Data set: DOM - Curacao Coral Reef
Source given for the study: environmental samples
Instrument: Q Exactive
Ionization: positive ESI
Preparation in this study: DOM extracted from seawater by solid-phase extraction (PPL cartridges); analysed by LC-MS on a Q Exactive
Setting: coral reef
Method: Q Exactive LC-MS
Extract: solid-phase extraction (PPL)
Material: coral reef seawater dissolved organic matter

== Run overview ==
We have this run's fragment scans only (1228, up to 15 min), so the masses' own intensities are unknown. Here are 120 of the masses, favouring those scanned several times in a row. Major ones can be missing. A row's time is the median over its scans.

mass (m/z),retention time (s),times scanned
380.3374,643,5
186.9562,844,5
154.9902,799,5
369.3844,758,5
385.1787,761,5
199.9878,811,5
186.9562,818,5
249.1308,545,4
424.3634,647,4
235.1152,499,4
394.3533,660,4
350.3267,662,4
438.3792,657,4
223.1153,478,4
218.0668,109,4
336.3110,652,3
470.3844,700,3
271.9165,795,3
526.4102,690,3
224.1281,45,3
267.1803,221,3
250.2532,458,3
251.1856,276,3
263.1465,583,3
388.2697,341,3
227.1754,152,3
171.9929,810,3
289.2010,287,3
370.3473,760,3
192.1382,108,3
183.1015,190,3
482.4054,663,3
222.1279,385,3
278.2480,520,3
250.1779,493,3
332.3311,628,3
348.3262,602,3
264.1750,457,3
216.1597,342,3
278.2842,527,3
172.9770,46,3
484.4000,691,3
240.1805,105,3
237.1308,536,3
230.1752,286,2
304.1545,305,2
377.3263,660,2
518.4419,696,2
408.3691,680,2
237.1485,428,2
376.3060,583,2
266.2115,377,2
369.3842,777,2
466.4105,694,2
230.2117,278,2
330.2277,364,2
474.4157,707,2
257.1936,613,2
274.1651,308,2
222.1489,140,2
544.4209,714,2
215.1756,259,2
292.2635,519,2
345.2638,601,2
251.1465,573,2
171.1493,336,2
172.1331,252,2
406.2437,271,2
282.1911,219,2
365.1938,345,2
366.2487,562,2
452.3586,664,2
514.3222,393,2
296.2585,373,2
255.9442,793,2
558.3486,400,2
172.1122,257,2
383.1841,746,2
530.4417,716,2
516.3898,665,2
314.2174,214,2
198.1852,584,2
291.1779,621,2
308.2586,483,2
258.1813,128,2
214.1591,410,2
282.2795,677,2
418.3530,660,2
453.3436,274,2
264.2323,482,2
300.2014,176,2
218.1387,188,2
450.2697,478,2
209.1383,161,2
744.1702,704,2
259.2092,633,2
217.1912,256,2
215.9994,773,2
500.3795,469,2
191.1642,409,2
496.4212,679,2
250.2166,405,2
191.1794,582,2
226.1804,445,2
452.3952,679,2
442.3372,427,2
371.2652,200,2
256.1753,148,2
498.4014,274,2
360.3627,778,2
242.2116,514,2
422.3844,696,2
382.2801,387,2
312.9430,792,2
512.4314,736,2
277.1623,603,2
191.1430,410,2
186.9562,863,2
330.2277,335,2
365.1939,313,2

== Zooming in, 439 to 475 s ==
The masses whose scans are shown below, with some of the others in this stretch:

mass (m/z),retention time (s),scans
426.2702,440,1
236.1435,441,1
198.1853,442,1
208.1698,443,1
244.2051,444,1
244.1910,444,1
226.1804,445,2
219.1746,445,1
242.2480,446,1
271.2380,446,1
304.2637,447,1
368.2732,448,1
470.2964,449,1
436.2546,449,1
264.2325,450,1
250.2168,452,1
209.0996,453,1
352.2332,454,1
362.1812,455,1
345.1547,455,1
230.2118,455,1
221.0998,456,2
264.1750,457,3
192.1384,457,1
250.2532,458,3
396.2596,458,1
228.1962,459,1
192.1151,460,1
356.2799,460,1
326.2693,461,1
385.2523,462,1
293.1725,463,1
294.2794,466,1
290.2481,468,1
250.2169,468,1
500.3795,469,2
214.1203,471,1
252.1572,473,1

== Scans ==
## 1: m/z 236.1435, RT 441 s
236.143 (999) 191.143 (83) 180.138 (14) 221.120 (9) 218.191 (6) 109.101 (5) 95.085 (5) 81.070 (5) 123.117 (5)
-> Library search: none. Formula: undetermined.

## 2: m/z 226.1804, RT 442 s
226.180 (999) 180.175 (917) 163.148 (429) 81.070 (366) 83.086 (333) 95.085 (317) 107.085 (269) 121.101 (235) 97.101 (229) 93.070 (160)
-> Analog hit: Brassylic acid | O=C(O)CCCCCCCCCCCC(=O)O | [M+H-H2O]+ | delta -0.9840 | +HN -O. (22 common, 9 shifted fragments) Ion formula C13H24NO2+. Likely change: O replaced by NH (such as acid to amide). Treat the relationship as a lead only.

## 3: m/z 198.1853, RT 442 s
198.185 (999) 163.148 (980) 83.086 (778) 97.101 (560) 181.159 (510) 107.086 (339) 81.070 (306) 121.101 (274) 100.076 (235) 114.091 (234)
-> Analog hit: 3-hydroxylauric acid | CCCCCCCCCC(O)CC(=O)O | [M+H-H2O]+ | delta -0.9840 | +HN -O. 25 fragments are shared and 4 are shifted. That gives C12H24NO+. Likely change: O replaced by NH (such as acid to amide).

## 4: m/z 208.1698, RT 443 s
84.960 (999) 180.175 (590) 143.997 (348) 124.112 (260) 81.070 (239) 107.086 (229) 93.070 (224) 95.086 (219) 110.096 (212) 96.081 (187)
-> Best ion formula, uncertain: C13H22NO+.

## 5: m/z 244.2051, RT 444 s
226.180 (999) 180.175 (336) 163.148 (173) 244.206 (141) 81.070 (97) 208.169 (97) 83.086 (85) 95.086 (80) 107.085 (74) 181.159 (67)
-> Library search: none. Formula: undetermined. By mass alone: 163.148 C12H19+, 107.085 C8H11+, 95.086 C7H11+, 83.086 C6H11+, 81.070 C6H9+.

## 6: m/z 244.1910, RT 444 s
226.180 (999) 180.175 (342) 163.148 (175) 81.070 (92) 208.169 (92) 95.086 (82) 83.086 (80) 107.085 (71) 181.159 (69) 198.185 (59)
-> Likely formula C13H25NO3 ([M+H]+, ion C13H26NO3+). Class: Fatty Acyls.
Chance of each structure for C13H25NO3 [M+H]+:
  13-amino-13-oxotridecanoic acid, NC(=O)CCCCCCCCCCCC(=O)O (in silico), p=0.21
  other, p=0.79

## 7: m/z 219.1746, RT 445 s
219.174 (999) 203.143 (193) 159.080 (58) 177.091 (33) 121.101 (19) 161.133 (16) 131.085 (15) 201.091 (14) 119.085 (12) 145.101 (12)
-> Composition C15H23O+; not identified further.

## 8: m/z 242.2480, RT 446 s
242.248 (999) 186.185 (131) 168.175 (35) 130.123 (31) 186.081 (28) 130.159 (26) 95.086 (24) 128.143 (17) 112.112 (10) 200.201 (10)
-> Likely formula C15H31NO ([M+H]+, ion C15H32NO+).
Chance of each structure for C15H31NO [M+H]+:
  N,N-dibutylheptanamide, CCCCCCC(=O)N(CCCC)CCCC, p=0.13
  other, p=0.87

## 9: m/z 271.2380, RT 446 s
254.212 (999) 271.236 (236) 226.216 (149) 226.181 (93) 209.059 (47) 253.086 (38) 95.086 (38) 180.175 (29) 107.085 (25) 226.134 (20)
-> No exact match. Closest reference: 3-hydroxylauroyl propane-1,3-diamine, CCCCCCCCCC(O)CC(=O)NCCCN ([M+H-H2O]+ 255.2431), shifted by +15.9949 (+O). (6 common, 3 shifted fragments) That gives C15H31N2O2+. The link is tentative.

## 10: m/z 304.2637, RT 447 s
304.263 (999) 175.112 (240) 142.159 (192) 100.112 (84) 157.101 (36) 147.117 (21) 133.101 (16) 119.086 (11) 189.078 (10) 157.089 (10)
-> Likely formula C20H33NO ([M+H]+, ion C20H34NO+).

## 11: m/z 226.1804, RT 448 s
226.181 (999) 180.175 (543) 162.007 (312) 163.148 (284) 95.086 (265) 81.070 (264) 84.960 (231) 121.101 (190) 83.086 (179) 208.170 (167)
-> Elutes with scan 6, and the two masses fit one molecule, C13H25NO3, as [M+H]+ there and [M+H-H2O]+ here. That would make the ion C13H24NO2+.

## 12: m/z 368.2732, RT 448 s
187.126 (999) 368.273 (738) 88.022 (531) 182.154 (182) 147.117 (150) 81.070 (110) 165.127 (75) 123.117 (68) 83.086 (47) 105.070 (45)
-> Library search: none. Ranked ion formulas (unconfirmed): C20H38N3OS+ 0.31. By mass alone: 165.127 C11H17O+, 147.117 C11H15+, 123.117 C9H15+, 81.070 C6H9+.

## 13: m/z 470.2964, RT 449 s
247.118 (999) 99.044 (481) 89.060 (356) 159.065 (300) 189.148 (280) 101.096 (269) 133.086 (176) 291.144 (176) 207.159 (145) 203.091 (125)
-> Likely formula C21H40O10 ([M+NH4]+, ion C21H44NO10+).

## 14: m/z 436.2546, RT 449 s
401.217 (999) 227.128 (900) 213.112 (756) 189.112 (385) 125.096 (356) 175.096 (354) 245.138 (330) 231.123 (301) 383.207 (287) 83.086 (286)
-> Best ion formula, uncertain: C20H38NO9+.

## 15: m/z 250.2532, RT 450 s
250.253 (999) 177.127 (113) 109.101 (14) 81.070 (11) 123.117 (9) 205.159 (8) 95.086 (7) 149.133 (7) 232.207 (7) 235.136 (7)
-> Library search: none. Formula: undetermined. By mass alone: 149.133 C11H17+, 123.117 C9H15+, 109.101 C8H13+, 95.086 C7H11+, 81.070 C6H9+.

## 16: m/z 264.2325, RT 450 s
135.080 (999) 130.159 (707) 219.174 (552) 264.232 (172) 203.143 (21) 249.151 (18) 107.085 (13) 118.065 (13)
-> Likely formula C17H29NO ([M+H]+, ion C17H30NO+).

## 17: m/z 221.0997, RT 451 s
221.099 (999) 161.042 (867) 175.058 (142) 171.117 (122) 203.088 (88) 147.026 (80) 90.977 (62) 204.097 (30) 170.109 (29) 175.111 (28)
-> Composition C13H17OS+; not identified further.

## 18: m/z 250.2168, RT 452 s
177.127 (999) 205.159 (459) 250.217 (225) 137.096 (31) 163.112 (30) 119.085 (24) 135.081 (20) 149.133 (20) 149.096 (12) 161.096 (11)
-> Composition C16H28NO+; not identified further.

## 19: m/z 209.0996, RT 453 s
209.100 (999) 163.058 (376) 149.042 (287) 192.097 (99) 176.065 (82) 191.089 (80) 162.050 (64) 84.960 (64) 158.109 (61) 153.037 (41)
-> Composition C12H17OS+; not identified further.

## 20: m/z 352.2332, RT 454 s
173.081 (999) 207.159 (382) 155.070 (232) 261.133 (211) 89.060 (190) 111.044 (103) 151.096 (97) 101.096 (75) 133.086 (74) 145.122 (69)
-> [M+NH4]+ of C16H30O7; best candidate, uncertain: 6-[2-[2-(2-butoxyethoxy)ethoxy]ethoxy]-6-oxohexanoic acid, CCCCOCCOCCOCCOC(=O)CCCCC(=O)O.
Chance of each structure for C16H30O7 [M+NH4]+:
  6-[2-[2-(2-butoxyethoxy)ethoxy]ethoxy]-6-oxohexanoic acid, CCCCOCCOCCOCCOC(=O)CCCCC(=O)O, p=0.56
  other, p=0.44

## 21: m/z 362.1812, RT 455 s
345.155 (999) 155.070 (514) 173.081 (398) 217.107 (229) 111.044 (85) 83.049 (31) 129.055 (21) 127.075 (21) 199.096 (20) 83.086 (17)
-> [M+NH4]+ of C16H24O8; best candidate, uncertain: 1,4,11,14-tetraoxacycloicosane-5,10,15,20-tetrone, O=C1CCCCC(=O)OCCOC(=O)CCCCC(=O)OCCO1. Class: Carboxylic acids and derivatives.
Chance of each structure for C16H24O8 [M+NH4]+:
  1,4,11,14-tetraoxacycloicosane-5,10,15,20-tetrone, O=C1CCCCC(=O)OCCOC(=O)CCCCC(=O)OCCO1, p=0.54
  1,6,11,16-tetraoxacycloicosane-2,5,12,15-tetrone, O=C1CCC(=O)OCCCCOC(=O)CCC(=O)OCCCCO1, p=0.03
  other, p=0.43

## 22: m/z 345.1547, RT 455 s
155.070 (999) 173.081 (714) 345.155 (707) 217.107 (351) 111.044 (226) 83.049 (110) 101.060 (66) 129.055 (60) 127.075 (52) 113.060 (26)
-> Appears at about the same time as scan 21, and together they fit one molecule, C16H24O8, as [M+NH4]+ there and [M+H]+ here. The ion is then C16H25O8+.

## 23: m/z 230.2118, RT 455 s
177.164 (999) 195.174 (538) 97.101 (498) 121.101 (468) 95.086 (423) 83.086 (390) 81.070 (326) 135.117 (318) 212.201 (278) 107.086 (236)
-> Composition C13H28NO2+; not identified further. Class: Fatty Acyls.

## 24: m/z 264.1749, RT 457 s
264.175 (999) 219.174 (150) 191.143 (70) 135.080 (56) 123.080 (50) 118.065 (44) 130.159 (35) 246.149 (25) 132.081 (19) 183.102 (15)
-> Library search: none. Formula: undetermined. By mass alone: 132.081 C9H10N+, 130.159 C8H20N+, 118.065 C8H8N+.

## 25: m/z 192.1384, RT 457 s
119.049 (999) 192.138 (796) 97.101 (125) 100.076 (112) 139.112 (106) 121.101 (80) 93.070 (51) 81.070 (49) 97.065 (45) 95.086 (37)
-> [M+H]+ of C12H17NO; best candidate, uncertain: DEET, CCN(CC)C(=O)c1cccc(C)c1. Class: Benzene and substituted derivatives.
Chance of each structure for C12H17NO [M+H]+:
  DEET, CCN(CC)C(=O)c1cccc(C)c1, p=0.58
  N,N-diethyl-4-methylbenzamide, CCN(CC)C(=O)c1ccc(C)cc1, p=0.06
  N,N-diethyl-2-methylbenzamide, CCN(CC)C(=O)c1ccccc1C, p=0.04
  other, p=0.32

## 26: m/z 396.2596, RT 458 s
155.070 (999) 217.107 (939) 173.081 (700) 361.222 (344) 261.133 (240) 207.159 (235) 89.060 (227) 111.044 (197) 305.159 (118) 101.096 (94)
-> Likely formula C18H34O8 ([M+NH4]+, ion C18H38NO8+).
Chance of each structure for C18H34O8 [M+NH4]+:
  CCCCOCCOCCOC(=O)CCCCC(=O)OCCOCCO (in silico), p=0.19
  other, p=0.81

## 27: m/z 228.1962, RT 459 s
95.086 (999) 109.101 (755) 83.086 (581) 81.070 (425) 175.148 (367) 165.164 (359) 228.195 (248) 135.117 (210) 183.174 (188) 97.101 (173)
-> Composition C13H26NO2+; not identified further. Class: Fatty Acyls.

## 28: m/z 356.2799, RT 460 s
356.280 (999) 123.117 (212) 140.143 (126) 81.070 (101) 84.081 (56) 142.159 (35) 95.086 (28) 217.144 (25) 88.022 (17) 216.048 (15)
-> Likely formula C20H37NO4 ([M+H]+, ion C20H38NO4+). Class: Fatty Acyls.
Chance of each structure for C20H37NO4 [M+H]+:
  COC(=O)CCCCCCCCC(=O)OC1CC(C)(C)NC(C)(C)C1 (in silico), p=0.20
  other, p=0.80

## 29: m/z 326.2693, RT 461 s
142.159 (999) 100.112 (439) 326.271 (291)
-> Composition C19H36NO3+; not identified further. A better scan would help confirm this.

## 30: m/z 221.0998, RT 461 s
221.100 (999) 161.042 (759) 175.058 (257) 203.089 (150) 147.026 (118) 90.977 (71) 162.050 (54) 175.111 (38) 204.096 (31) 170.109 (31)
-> Likely formula C13H16OS ([M+H]+, ion C13H17OS+).

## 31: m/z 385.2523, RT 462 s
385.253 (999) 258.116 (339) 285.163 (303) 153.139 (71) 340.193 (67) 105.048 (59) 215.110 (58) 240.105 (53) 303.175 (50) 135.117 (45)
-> Best ion formula, uncertain: C20H37N2O3S+.

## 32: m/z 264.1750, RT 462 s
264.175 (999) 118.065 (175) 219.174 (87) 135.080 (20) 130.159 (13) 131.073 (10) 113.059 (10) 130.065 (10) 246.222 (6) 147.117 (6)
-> Best ion formula, uncertain: C19H22N+.
Chance of each structure for C19H21N [M+H]+:
  3-(5-phenylpentyl)-1H-indole, c1ccc(CCCCCc2c[nH]c3ccccc23)cc1, p=0.35
  other, p=0.65

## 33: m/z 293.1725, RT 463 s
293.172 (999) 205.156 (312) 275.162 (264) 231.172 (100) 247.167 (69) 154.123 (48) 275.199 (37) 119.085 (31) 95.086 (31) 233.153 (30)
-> Likely formula C15H26O4 ([M+Na]+, ion C15H26NaO4+).

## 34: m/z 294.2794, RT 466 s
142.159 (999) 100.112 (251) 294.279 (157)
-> Composition C19H36NO+; not identified further.

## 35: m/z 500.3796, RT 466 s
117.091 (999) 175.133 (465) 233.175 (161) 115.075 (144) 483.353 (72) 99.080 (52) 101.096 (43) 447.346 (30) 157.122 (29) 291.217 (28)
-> [M+NH4]+ of C24H50O9, probably PPG (8), CC(O)COC(C)COC(C)COC(C)COC(C)COC(C)COC(C)COC(C)CO. Class: Organooxygen compounds.
Chance of each structure for C24H50O9 [M+NH4]+:
  PPG (8), CC(O)COC(C)COC(C)COC(C)COC(C)COC(C)COC(C)COC(C)CO, p=0.77
  OCCCOCCCOCCCOCCCOCCCOCCCOCCCOCCCO, p=0.05
  CC(O)COC(C)COC(C)COC(C)COCC(C)OCC(C)OCC(C)OCC(C)O, p=0.04
  other, p=0.14

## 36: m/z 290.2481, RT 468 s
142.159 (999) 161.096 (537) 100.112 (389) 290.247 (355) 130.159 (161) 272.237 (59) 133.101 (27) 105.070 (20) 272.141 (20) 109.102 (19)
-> Likely formula C19H31NO ([M+H]+, ion C19H32NO+).
Chance of each structure for C19H31NO [M+H]+:
  2-(dibutylamino)-1-(2,4,6-trimethylphenyl)ethanone, CCCCN(CCCC)CC(=O)c1c(C)cc(C)cc1C, p=0.16
  other, p=0.84

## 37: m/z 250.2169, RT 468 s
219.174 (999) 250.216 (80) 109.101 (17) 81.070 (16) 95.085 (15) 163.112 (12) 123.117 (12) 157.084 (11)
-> Composition C16H28NO+; not identified further.

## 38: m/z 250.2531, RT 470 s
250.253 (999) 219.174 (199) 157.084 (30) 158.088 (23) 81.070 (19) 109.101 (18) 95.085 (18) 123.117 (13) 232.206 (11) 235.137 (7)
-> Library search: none. Formula: undetermined. By mass alone: 123.117 C9H15+, 109.101 C8H13+, 95.085 C7H11+, 81.070 C6H9+.

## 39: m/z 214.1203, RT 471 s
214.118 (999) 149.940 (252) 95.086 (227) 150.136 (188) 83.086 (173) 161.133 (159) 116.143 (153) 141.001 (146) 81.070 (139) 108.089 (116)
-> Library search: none. Formula: undetermined. Mass differences fit H3PO4 to 116.143. By mass alone: 161.133 C12H17+, 116.143 C7H18N+, 95.086 C7H11+, 83.086 C6H11+, 81.070 C6H9+.

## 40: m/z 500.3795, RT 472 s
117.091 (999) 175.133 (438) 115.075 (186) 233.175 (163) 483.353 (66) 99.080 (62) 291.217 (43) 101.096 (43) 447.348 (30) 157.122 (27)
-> [M+NH4]+ of C24H50O9, probably PPG (8), CC(O)COC(C)COC(C)COC(C)COC(C)COC(C)COC(C)COC(C)CO. Class: Organooxygen compounds.
Chance of each structure for C24H50O9 [M+NH4]+:
  PPG (8), CC(O)COC(C)COC(C)COC(C)COC(C)COC(C)COC(C)COC(C)CO, p=0.77
  OCCCOCCCOCCCOCCCOCCCOCCCOCCCOCCCO, p=0.05
  CC(O)COC(C)COC(C)COC(C)COCC(C)OCC(C)OCC(C)OCC(C)O, p=0.04
  other, p=0.14

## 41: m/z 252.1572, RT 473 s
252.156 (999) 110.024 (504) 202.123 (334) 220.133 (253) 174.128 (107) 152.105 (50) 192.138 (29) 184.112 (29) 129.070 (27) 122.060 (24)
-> Best ion formula, uncertain: C12H23NNaO3+. This ion alone may not settle the call.

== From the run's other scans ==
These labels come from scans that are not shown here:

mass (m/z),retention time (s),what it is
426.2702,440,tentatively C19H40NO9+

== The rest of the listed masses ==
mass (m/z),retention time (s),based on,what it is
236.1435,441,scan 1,unlabelled
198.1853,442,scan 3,C12H24NO+
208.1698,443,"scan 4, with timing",probably [M+H-2H2O]+ of the molecule that gives 244.1910 (C13H25NO3)
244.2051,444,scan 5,unlabelled
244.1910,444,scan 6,probably C13H25NO3 [M+H]+
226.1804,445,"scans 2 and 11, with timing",probably [M+H-H2O]+ of the molecule that gives 244.1910 (C13H25NO3)
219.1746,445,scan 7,C15H23O+
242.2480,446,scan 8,probably C15H31NO [M+H]+
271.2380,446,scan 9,C15H31N2O2+
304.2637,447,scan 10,probably C20H33NO [M+H]+
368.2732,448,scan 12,unlabelled
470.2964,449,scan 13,probably C21H40O10 [M+NH4]+
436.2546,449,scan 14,tentatively C20H38NO9+
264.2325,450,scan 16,probably C17H29NO [M+H]+
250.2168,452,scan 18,C16H28NO+
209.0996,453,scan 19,C12H17OS+
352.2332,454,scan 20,"tentatively 6-[2-[2-(2-butoxyethoxy)ethoxy]ethoxy]-6-oxohexanoic acid, C16H30O7 [M+NH4]+, usually a lab contaminant"
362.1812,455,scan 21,"tentatively 1,4,11,14-tetraoxacycloicosane-5,10,15,20-tetrone, C16H24O8 [M+NH4]+, usually a lab contaminant"
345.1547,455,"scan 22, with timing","probably [M+H]+ of the molecule that gives 362.1812 (C16H24O8), usually a lab contaminant"
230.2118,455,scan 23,C13H28NO2+
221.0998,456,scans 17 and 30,probably C13H16OS [M+H]+
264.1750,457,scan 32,tentatively C19H22N+
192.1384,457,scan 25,"tentatively DEET, C12H17NO [M+H]+"
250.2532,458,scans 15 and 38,unlabelled
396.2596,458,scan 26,probably C18H34O8 [M+NH4]+
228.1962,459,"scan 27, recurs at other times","C13H26NO2+ (perhaps background, or a peak's tail)"
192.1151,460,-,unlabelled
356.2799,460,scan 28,probably C20H37NO4 [M+H]+
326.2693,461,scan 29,probably C19H36NO3+
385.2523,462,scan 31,tentatively C20H37N2O3S+
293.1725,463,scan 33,probably C15H26O4 [M+Na]+
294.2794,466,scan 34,C19H36NO+
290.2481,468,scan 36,probably C19H31NO [M+H]+
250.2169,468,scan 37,C16H28NO+
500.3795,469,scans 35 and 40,"likely PPG (8), C24H50O9 [M+NH4]+, usually a lab contaminant"
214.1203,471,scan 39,unlabelled
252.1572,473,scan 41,tentatively C12H23NNaO3+

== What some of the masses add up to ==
- At 444 s, 3 masses probably come from one molecule, C13H25NO3: 244.1910 [M+H]+, 226.1804 [M+H-H2O]+ and 208.1698 [M+H-2H2O]+.
- At 455 s, 2 masses probably come from one molecule, tentatively 1,4,11,14-tetraoxacycloicosane-5,10,15,20-tetrone (C16H24O8), usually a lab contaminant: 362.1812 [M+NH4]+ and 345.1547 [M+H]+.